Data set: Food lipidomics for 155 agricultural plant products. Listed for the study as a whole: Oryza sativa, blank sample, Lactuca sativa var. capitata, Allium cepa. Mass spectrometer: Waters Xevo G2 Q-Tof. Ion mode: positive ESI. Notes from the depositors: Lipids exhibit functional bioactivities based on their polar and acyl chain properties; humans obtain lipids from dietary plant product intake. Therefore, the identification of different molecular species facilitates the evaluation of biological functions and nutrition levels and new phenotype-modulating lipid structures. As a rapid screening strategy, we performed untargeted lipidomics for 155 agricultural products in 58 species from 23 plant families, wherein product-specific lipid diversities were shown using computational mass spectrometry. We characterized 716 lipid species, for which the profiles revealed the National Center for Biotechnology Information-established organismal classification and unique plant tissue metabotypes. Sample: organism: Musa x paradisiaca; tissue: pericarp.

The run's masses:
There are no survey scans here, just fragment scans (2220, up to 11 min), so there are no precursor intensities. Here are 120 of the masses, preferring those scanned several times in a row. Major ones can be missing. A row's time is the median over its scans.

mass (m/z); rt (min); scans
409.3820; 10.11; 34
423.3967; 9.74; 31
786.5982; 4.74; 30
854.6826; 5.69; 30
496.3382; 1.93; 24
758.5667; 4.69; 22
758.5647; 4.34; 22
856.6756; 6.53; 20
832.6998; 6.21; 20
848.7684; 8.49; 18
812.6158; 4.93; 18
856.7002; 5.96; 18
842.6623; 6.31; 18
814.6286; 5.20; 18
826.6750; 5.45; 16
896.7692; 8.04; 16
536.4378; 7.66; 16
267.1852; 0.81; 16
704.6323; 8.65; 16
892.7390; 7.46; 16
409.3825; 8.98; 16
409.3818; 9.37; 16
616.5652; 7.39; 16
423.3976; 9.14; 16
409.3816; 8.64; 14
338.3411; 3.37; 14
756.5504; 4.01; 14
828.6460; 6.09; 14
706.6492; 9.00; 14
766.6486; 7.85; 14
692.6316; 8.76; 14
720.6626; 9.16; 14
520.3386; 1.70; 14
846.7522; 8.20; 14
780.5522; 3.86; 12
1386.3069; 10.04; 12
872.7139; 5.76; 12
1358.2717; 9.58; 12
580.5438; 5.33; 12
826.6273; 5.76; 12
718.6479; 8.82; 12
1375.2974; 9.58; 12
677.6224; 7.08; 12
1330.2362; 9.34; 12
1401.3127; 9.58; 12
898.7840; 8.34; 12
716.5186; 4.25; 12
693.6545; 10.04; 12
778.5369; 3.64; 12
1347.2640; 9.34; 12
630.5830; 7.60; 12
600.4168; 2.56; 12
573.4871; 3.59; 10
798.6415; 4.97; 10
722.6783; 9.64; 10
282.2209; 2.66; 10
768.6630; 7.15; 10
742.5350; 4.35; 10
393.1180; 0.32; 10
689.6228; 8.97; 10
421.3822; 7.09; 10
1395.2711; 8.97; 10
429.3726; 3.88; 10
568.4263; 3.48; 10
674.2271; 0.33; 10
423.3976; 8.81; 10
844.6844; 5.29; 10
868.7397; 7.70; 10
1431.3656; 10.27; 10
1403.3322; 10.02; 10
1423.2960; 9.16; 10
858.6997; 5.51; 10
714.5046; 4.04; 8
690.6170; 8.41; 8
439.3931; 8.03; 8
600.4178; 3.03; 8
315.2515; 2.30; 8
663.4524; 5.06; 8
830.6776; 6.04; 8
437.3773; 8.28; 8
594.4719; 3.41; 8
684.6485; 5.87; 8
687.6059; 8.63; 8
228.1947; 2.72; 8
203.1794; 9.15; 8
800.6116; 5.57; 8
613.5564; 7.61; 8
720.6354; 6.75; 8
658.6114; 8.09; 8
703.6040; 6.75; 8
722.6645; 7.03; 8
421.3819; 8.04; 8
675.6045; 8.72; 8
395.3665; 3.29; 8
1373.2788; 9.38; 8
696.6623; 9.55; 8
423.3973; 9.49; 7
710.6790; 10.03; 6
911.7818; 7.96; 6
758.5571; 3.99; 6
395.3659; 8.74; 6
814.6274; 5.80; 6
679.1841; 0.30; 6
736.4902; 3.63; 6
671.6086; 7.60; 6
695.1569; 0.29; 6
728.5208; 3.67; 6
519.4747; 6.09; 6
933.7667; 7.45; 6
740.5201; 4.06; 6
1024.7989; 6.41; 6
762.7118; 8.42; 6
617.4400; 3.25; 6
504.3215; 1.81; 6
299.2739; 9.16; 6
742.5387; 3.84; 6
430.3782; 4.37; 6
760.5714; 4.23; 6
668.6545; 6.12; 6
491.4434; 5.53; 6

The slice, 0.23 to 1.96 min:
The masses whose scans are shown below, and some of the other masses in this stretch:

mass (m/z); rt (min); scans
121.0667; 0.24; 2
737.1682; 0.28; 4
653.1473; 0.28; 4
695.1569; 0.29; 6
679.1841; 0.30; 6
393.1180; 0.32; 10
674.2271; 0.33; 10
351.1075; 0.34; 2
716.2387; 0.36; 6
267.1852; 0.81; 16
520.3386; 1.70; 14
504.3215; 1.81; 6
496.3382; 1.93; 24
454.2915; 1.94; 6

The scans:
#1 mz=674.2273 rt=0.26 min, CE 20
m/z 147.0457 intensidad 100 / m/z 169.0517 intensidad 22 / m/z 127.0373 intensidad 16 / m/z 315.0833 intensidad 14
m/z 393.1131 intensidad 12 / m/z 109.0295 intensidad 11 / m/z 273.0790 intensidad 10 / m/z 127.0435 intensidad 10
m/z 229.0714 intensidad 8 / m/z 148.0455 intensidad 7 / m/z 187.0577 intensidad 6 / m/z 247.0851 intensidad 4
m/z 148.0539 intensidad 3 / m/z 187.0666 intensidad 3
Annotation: Ion formula C29H40NO17+; adduct and structure open. Some main peaks are unassigned, so the spectrum may be mixed.

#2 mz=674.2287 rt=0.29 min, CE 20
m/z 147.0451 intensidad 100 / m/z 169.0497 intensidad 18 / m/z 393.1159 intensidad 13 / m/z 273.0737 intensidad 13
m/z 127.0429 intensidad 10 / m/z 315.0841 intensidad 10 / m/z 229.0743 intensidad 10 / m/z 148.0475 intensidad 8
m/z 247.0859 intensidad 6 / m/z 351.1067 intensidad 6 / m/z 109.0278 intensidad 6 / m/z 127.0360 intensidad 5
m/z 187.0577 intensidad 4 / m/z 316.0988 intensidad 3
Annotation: Tentatively CC(=O)OCC1OC(OC2(COC(C)=O)OC(CO)C(O)C2OC(=O)C=Cc2ccc(O)cc2)C(O)C(OC(C)=O)C1OC(C)=O or a related isomer (C29H36O17, [M+NH4]+).
Peak assignments: 109.0278 C6H5O2+ | 147.0451 C9H7O2+ | 169.0497 C8H9O4+ | 315.0841 C17H15O6+ | 351.1067 C17H19O8+ | 393.1159 C19H21O9+

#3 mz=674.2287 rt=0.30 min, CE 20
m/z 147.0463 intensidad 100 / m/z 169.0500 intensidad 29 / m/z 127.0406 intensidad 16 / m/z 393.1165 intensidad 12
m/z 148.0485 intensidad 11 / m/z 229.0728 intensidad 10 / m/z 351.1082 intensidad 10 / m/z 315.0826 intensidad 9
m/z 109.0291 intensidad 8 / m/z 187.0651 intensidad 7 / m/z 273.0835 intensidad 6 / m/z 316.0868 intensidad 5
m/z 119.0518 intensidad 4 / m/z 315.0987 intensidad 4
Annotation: Ion formula C29H40NO17+; adduct and structure open. Some main peaks are unassigned, so the spectrum may be mixed.

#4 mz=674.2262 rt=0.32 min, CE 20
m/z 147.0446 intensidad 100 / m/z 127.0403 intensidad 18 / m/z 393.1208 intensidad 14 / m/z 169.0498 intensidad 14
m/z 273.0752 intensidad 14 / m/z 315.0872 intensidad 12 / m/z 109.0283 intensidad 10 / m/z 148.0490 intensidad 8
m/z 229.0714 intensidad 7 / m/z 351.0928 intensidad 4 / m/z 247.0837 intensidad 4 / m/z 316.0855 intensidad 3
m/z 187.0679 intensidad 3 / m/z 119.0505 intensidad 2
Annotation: Tentatively CC(=O)OCC1OC(OC2(COC(C)=O)OC(CO)C(O)C2OC(=O)C=Cc2ccc(O)cc2)C(O)C(OC(C)=O)C1OC(C)=O or a related isomer (C29H36O17, [M+NH4]+). Class: Carboxylic acids and derivatives.
Peak assignments: 109.0283 C6H5O2+ | 147.0446 C9H7O2+ | 169.0498 C8H9O4+ | 229.0714 C10H13O6+ | 273.0752 C15H13O5+ | 315.0872 C17H15O6+ | 351.0928 C13H19O11+ | 393.1208 C19H21O9+

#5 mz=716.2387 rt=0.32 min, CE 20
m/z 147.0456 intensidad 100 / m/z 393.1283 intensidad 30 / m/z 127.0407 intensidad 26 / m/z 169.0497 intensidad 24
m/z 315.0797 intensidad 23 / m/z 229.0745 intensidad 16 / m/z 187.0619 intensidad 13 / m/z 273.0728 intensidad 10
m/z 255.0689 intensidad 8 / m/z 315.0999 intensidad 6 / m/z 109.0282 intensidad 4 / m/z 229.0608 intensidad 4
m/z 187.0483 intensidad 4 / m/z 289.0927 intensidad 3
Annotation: Ion formula C31H42NO18+; adduct and structure open. Class: Carboxylic acids and derivatives.
Peak assignments: 109.0282 C6H5O2+ | 169.0497 C8H9O4+ | 187.0619 C11H9NO2+• | 229.0745 C13H11NO3+• | 315.0999 C21H15O3+ | 393.1283 C30H17O+

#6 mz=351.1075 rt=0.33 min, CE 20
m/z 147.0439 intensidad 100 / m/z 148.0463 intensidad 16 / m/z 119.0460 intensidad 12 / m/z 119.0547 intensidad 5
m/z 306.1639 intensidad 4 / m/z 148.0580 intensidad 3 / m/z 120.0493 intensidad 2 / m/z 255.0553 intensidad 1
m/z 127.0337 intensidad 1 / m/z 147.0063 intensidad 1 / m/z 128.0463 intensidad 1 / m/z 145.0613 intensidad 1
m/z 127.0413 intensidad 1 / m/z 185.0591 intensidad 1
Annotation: No formula scored well. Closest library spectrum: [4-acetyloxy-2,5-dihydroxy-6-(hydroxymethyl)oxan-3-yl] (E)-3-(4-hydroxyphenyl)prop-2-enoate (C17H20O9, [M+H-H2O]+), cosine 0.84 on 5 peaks; too weak to name it.

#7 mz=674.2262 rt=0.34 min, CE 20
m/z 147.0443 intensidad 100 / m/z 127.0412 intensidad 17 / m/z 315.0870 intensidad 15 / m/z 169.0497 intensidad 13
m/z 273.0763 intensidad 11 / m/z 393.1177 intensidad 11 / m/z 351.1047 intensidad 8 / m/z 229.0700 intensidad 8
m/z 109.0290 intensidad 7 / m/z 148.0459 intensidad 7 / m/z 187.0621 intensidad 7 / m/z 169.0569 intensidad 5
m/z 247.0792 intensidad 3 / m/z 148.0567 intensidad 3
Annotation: Tentatively CC(=O)OCC1OC(OC2(COC(C)=O)OC(CO)C(O)C2OC(=O)C=Cc2ccc(O)cc2)C(O)C(OC(C)=O)C1OC(C)=O or a related isomer (C29H36O17, [M+NH4]+). Class: Carboxylic acids and derivatives.
Peak assignments: 109.0290 C6H5O2+ | 147.0443 C9H7O2+ | 169.0497 C8H9O4+ | 229.0700 C10H13O6+ | 273.0763 C15H13O5+ | 315.0870 C17H15O6+ | 393.1177 C19H21O9+

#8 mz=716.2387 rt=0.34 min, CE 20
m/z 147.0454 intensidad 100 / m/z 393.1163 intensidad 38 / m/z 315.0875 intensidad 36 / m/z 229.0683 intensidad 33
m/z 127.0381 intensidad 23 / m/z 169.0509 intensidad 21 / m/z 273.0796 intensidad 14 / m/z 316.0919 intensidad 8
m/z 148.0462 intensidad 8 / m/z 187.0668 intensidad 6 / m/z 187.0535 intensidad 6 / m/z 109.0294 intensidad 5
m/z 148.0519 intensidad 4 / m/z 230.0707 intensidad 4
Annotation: Ion formula C31H42NO18+; adduct and structure open.

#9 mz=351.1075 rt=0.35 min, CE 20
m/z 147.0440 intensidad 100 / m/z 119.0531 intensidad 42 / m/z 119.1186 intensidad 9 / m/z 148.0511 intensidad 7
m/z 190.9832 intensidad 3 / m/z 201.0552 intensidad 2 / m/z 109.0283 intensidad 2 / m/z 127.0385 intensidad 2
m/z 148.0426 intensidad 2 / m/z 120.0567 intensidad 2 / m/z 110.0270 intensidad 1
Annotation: Ion formula C17H19O8+; adduct and structure open. Class: Cinnamic acids and derivatives.
Peak assignments: 147.0440 C9H7O2+

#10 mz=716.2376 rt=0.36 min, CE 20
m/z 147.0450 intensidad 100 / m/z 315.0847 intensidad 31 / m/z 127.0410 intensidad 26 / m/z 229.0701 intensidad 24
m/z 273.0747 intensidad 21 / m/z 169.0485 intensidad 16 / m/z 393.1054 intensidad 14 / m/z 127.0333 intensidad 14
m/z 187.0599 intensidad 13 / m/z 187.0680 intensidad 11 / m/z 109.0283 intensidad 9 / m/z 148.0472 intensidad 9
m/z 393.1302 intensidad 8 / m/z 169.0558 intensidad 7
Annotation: Ion formula C31H42NO18+; adduct and structure open. Class: Carboxylic acids and derivatives.
Peak assignments: 109.0283 C6H5O2+ | 147.0450 C9H7O2+ | 169.0485 C8H9O4+ | 187.0599 C8H11O5+ | 229.0701 C10H13O6+ | 273.0747 C15H13O5+ | 315.0847 C17H15O6+ | 393.1302 C30H17O+

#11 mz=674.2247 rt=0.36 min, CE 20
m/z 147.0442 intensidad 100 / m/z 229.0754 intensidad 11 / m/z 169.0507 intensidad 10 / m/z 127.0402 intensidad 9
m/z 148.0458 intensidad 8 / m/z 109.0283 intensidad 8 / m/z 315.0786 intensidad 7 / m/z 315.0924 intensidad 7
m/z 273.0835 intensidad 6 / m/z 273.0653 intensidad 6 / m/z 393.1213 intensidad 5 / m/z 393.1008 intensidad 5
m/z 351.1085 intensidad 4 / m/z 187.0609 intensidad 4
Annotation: Tentatively CC(=O)OCC1OC(OC2(COC(C)=O)OC(CO)C(O)C2OC(=O)C=Cc2ccc(O)cc2)C(O)C(OC(C)=O)C1OC(C)=O or a related isomer (C29H36O17, [M+NH4]+). Class: Carboxylic acids and derivatives.
Peak assignments: 109.0283 C6H5O2+ | 147.0442 C9H7O2+ | 169.0507 C8H9O4+ | 273.0835 C8H17O10+ | 315.0924 C10H19O11+ | 351.1085 C17H19O8+ | 393.1008 C15H21O12+ | 393.1213 C12H25O14+

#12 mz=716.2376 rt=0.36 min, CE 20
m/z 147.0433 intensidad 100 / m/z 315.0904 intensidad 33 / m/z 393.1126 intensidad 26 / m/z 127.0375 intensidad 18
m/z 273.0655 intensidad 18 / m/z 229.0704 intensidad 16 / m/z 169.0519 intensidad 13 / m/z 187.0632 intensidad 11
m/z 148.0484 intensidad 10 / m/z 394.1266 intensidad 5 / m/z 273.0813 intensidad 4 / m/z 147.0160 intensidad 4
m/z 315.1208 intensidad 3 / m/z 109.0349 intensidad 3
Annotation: C31H42NO18+; most likely C31H38O18 as [M+NH4]+. No structure assigned. Class: Carboxylic acids and derivatives.
Peak assignments: 147.0433 C9H7O2+ | 169.0519 C11H7NO+• | 187.0632 C11H9NO2+• | 229.0704 C10H13O6+ | 273.0813 C8H17O10+ | 315.0904 C10H19O11+ | 393.1126 C26H17O4+
Ranked candidates for C31H38O18 [M+NH4]+: CC(=O)OCC1OC(OC2(COC(C)=O)OC(COC(=O)C=Cc3ccc(O)cc3)C(OC(C)=O)C2O)C(O)C(OC(C)=O)C1OC(C)=O 0.05 | CC(=O)OCC1OC(OC2(COC(C)=O)OC(COC(C)=O)C(OC(C)=O)C2OC(=O)C=Cc2ccc(O)cc2)C(OC(C)=O)C(O)C1O 0.05 | CC(=O)OCC1OC(OC2(COC(C)=O)OC(COC(C)=O)C(O)C2OC(=O)C=Cc2ccc(O)cc2)C(OC(C)=O)C(OC(C)=O)C1O 0.04 | something else 0.86

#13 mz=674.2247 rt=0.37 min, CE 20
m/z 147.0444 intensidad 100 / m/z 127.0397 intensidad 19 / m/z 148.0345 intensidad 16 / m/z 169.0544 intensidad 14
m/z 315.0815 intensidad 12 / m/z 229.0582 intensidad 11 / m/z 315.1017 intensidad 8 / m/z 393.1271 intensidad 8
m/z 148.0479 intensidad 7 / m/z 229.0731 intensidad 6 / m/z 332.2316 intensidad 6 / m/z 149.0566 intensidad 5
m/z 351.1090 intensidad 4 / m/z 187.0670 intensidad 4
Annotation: Tentatively CC(=O)OCC1OC(OC2(COC(C)=O)OC(CO)C(O)C2OC(=O)C=Cc2ccc(O)cc2)C(O)C(OC(C)=O)C1OC(C)=O or a related isomer (C29H36O17, [M+NH4]+). Class: Carboxylic acids and derivatives.
Peak assignments: 127.0397 C6H7O3+ | 147.0444 C9H7O2+ | 229.0582 C9H11NO6+• | 315.1017 C21H15O3+ | 351.1090 C17H19O8+

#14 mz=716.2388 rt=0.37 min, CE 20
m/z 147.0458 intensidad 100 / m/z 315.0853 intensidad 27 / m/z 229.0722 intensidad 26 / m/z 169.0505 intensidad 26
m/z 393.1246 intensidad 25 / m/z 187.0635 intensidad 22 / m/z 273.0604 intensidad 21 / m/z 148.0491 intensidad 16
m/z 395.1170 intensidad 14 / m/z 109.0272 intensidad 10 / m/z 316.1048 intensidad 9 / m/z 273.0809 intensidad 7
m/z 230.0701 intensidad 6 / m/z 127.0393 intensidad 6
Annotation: Ion formula C31H42NO18+; adduct and structure open.
Peak assignments: 127.0393 C6H7O3+ | 169.0505 C8H9O4+ | 187.0635 C11H9NO2+• | 229.0722 C10H13O6+ | 273.0604 C11H13O8+ | 273.0809 C8H17O10+ | 315.0853 C17H15O6+ | 316.1048 C13H18NO8+ | 395.1170 C15H23O12+

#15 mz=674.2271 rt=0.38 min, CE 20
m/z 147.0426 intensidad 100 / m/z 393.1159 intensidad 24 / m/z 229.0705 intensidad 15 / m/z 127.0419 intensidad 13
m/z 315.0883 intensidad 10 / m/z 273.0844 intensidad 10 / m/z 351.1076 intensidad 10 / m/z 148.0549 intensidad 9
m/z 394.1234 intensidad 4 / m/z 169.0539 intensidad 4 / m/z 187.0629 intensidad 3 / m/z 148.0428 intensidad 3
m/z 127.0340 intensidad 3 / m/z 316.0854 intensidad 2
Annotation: Ion formula C29H40NO17+; adduct and structure open.

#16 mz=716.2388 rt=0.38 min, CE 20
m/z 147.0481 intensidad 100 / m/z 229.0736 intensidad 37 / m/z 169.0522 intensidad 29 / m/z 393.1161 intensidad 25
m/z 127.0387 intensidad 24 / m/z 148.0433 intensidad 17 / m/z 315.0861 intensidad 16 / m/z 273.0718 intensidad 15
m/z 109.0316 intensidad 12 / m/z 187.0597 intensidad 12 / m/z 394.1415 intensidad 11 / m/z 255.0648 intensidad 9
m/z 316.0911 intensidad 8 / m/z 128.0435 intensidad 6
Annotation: Ion formula C31H42NO18+; adduct and structure open. Class: Carboxylic acids and derivatives.
Peak assignments: 127.0387 C6H7O3+ | 169.0522 C11H7NO+• | 187.0597 C8H11O5+ | 229.0736 C13H11NO3+• | 255.0648 C15H11O4+ | 315.0861 C17H15O6+ | 393.1161 C19H21O9+ | 394.1415 C23H22O6+•

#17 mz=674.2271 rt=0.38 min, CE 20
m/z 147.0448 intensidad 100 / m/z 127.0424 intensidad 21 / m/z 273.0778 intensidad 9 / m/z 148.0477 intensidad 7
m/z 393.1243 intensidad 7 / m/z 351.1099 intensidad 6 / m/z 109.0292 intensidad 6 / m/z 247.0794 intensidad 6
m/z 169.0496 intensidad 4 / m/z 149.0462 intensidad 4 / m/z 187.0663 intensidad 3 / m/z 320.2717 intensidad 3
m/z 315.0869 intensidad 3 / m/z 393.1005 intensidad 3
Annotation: Ion formula C29H40NO17+; adduct and structure open. Class: Carboxylic acids and derivatives.
Peak assignments: 109.0292 C6H5O2+ | 147.0448 C9H7O2+ | 393.1243 C12H25O14+

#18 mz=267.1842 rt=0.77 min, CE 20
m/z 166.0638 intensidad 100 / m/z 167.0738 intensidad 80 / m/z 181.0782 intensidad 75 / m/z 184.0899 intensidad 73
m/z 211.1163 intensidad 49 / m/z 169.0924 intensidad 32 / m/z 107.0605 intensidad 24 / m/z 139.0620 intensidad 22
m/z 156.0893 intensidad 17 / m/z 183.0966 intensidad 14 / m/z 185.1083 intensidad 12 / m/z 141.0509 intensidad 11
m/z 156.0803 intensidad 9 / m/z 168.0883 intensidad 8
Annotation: Best ion formula, uncertain: C18H23N2+. Some main peaks are unassigned, so the spectrum may be mixed.

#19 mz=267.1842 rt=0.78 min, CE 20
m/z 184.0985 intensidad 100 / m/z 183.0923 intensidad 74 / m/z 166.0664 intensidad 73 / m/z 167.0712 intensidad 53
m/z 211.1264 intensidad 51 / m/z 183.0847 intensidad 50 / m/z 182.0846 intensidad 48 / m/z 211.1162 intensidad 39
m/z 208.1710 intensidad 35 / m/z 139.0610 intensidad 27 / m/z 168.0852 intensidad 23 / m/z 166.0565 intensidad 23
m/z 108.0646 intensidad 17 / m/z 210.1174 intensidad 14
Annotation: Ion formula C18H23N2+; adduct and structure open. This scan alone may not settle the call. Some main peaks are unassigned, so the spectrum may be mixed.

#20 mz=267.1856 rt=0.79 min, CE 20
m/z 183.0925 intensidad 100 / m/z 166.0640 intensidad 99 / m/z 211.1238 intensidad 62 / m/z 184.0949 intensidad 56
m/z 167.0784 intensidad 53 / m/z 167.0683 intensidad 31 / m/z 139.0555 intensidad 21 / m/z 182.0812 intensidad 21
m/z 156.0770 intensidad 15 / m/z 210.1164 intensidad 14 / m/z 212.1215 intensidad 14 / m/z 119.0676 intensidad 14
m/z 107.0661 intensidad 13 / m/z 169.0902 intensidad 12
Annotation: C18H23N2+; most likely C18H22N2 as [M+H]+. No structure assigned. This scan alone may not settle the call.
Peak assignments: 166.0640 C12H8N+ (C6H15N lost) | 183.0925 C12H11N2+ (C6H12 lost) | 210.1164 C14H14N2+• | 211.1238 C14H15N2+ (C4H8 lost)

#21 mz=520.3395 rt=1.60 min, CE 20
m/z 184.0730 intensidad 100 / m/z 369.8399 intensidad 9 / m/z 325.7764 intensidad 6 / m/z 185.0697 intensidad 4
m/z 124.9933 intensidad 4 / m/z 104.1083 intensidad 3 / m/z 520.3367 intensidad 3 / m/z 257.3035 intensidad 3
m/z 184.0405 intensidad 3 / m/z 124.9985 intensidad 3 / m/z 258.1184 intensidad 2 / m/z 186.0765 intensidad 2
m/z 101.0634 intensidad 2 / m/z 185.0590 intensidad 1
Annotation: Level 3: LPC 18:2 | C26H50NO7P | [M+H]+. The chain is known only by its carbons and double bonds.
Peak assignments: 184.0730 C5H15NO4P+ | 520.3367 C26H51NO7P+ precursor

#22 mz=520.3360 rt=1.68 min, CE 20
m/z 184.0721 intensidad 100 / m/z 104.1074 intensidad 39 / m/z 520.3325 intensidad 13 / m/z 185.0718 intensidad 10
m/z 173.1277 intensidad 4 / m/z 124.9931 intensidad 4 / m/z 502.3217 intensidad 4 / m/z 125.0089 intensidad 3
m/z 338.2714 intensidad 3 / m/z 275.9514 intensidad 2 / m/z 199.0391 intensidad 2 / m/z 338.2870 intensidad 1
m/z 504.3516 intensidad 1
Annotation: [M+H]+ of LPC 18:2, C26H50NO7P (rule-based lipid annotation).
Peak assignments: 104.1074 C5H14NO+ | 184.0721 C5H15NO4P+

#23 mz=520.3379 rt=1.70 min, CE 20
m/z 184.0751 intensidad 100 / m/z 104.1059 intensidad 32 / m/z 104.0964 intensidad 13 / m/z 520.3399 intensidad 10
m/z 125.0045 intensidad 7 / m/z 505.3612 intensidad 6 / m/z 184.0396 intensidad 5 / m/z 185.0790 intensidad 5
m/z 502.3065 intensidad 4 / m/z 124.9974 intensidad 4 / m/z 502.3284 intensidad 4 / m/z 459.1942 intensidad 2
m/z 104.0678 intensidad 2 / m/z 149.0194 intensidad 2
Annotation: Lipid: LPC 18:2 (C26H50NO7P, [M+H]+).
Peak assignments: 104.1059 C5H14NO+ | 184.0396 C11H6NO2+ | 184.0751 C12H10NO+ | 520.3399 C26H51NO7P+ precursor

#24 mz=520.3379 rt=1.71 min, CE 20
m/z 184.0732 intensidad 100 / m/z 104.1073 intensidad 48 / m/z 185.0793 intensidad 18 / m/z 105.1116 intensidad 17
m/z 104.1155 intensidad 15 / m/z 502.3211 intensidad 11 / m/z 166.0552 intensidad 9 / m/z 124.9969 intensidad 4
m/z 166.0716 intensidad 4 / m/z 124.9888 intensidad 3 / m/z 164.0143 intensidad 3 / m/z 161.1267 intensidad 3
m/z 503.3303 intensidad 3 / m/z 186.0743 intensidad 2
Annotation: Lipid: LPC 18:2 (C26H50NO7P, [M+H]+). Double-bond position and branching are not determined.
Peak assignments: 104.1073 C5H14NO+ | 184.0732 C5H15NO4P+

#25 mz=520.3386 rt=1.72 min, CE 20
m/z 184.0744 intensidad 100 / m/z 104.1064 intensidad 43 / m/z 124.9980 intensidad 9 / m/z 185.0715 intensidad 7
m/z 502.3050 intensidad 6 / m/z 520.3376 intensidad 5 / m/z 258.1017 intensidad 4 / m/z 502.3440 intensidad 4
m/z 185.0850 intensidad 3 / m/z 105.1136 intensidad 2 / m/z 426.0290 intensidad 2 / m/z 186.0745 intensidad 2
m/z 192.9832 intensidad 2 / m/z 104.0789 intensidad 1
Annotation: LPC 18:2, C26H50NO7P, [M+H]+; lysophosphatidylcholine by its class-specific fragments.
Peak assignments: 104.1064 C5H14NO+ | 520.3376 C26H51NO7P+ precursor

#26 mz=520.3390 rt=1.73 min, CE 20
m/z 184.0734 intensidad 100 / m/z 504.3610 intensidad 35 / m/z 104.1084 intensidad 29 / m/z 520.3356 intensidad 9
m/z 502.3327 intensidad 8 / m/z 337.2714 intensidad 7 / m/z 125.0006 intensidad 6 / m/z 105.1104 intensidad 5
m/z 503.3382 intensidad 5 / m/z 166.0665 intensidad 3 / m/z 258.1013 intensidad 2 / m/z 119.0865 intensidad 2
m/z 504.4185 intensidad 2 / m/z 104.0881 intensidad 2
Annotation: Lipid: LPC 18:2 (C26H50NO7P, [M+H]+).
Peak assignments: 125.0006 C2H6O4P+ | 184.0734 C5H15NO4P+ | 337.2714 C21H37O3+ (C5H14NO4P lost) | 502.3327 C26H49NO6P+ (H2O lost) | 520.3356 C26H51NO7P+ precursor

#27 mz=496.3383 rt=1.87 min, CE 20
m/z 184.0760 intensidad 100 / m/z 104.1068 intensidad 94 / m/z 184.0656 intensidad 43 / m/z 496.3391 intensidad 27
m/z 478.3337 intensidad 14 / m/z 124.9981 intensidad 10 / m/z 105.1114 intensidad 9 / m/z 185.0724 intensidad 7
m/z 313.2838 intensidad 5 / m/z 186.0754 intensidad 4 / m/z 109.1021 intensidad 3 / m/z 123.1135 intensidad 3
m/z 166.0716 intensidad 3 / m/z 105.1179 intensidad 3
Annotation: Ion formula C24H51NO7P+; adduct and structure open.
Peak assignments: 104.1068 C5H14NO+ | 184.0760 C12H10NO+ | 186.0754 C8H12NO4+ | 496.3391 C24H51NO7P+ precursor

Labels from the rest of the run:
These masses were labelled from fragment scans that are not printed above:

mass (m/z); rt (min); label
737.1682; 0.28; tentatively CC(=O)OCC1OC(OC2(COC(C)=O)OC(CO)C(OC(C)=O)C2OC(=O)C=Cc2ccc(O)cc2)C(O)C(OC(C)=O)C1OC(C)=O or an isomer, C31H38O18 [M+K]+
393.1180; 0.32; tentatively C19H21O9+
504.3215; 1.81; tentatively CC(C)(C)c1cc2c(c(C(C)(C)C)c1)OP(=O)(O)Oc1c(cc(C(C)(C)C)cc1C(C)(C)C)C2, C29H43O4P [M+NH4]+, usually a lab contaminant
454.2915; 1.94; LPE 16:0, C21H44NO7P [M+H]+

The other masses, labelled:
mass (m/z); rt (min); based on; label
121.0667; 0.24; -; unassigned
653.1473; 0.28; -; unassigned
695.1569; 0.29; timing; probably [M+K]+ of the molecule that gives 674.2271 (C29H36O17)
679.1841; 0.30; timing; probably [M+Na]+ of the molecule that gives 674.2271 (C29H36O17)
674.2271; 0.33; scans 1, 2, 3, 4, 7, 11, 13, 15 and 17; tentatively CC(=O)OCC1OC(OC2(COC(C)=O)OC(CO)C(O)C2OC(=O)C=Cc2ccc(O)cc2)C(O)C(OC(C)=O)C1OC(C)=O or an isomer, C29H36O17 [M+NH4]+
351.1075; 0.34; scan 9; C17H19O8+
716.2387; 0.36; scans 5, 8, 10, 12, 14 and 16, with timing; probably [M+NH4]+ of the molecule that gives 737.1682 (C31H38O18)
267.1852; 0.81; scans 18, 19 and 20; probably C18H22N2 [M+H]+
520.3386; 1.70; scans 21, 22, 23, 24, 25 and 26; LPC 18:2, C26H50NO7P [M+H]+
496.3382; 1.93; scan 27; C24H51NO7P+

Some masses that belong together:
- At 0.28 min, 2 masses probably come from one molecule, tentatively CC(=O)OCC1OC(OC2(COC(C)=O)OC(CO)C(OC(C)=O)C2OC(=O)C=Cc2ccc(O)cc2)C(O)C(OC(C)=O)C1OC(C)=O or an isomer (C31H38O18): 737.1682 [M+K]+ and 716.2387 [M+NH4]+.
- At 0.33 min, 3 masses probably come from one molecule, tentatively CC(=O)OCC1OC(OC2(COC(C)=O)OC(CO)C(O)C2OC(=O)C=Cc2ccc(O)cc2)C(O)C(OC(C)=O)C1OC(C)=O or an isomer (C29H36O17): 674.2271 [M+NH4]+, 679.1841 [M+Na]+ and 695.1569 [M+K]+.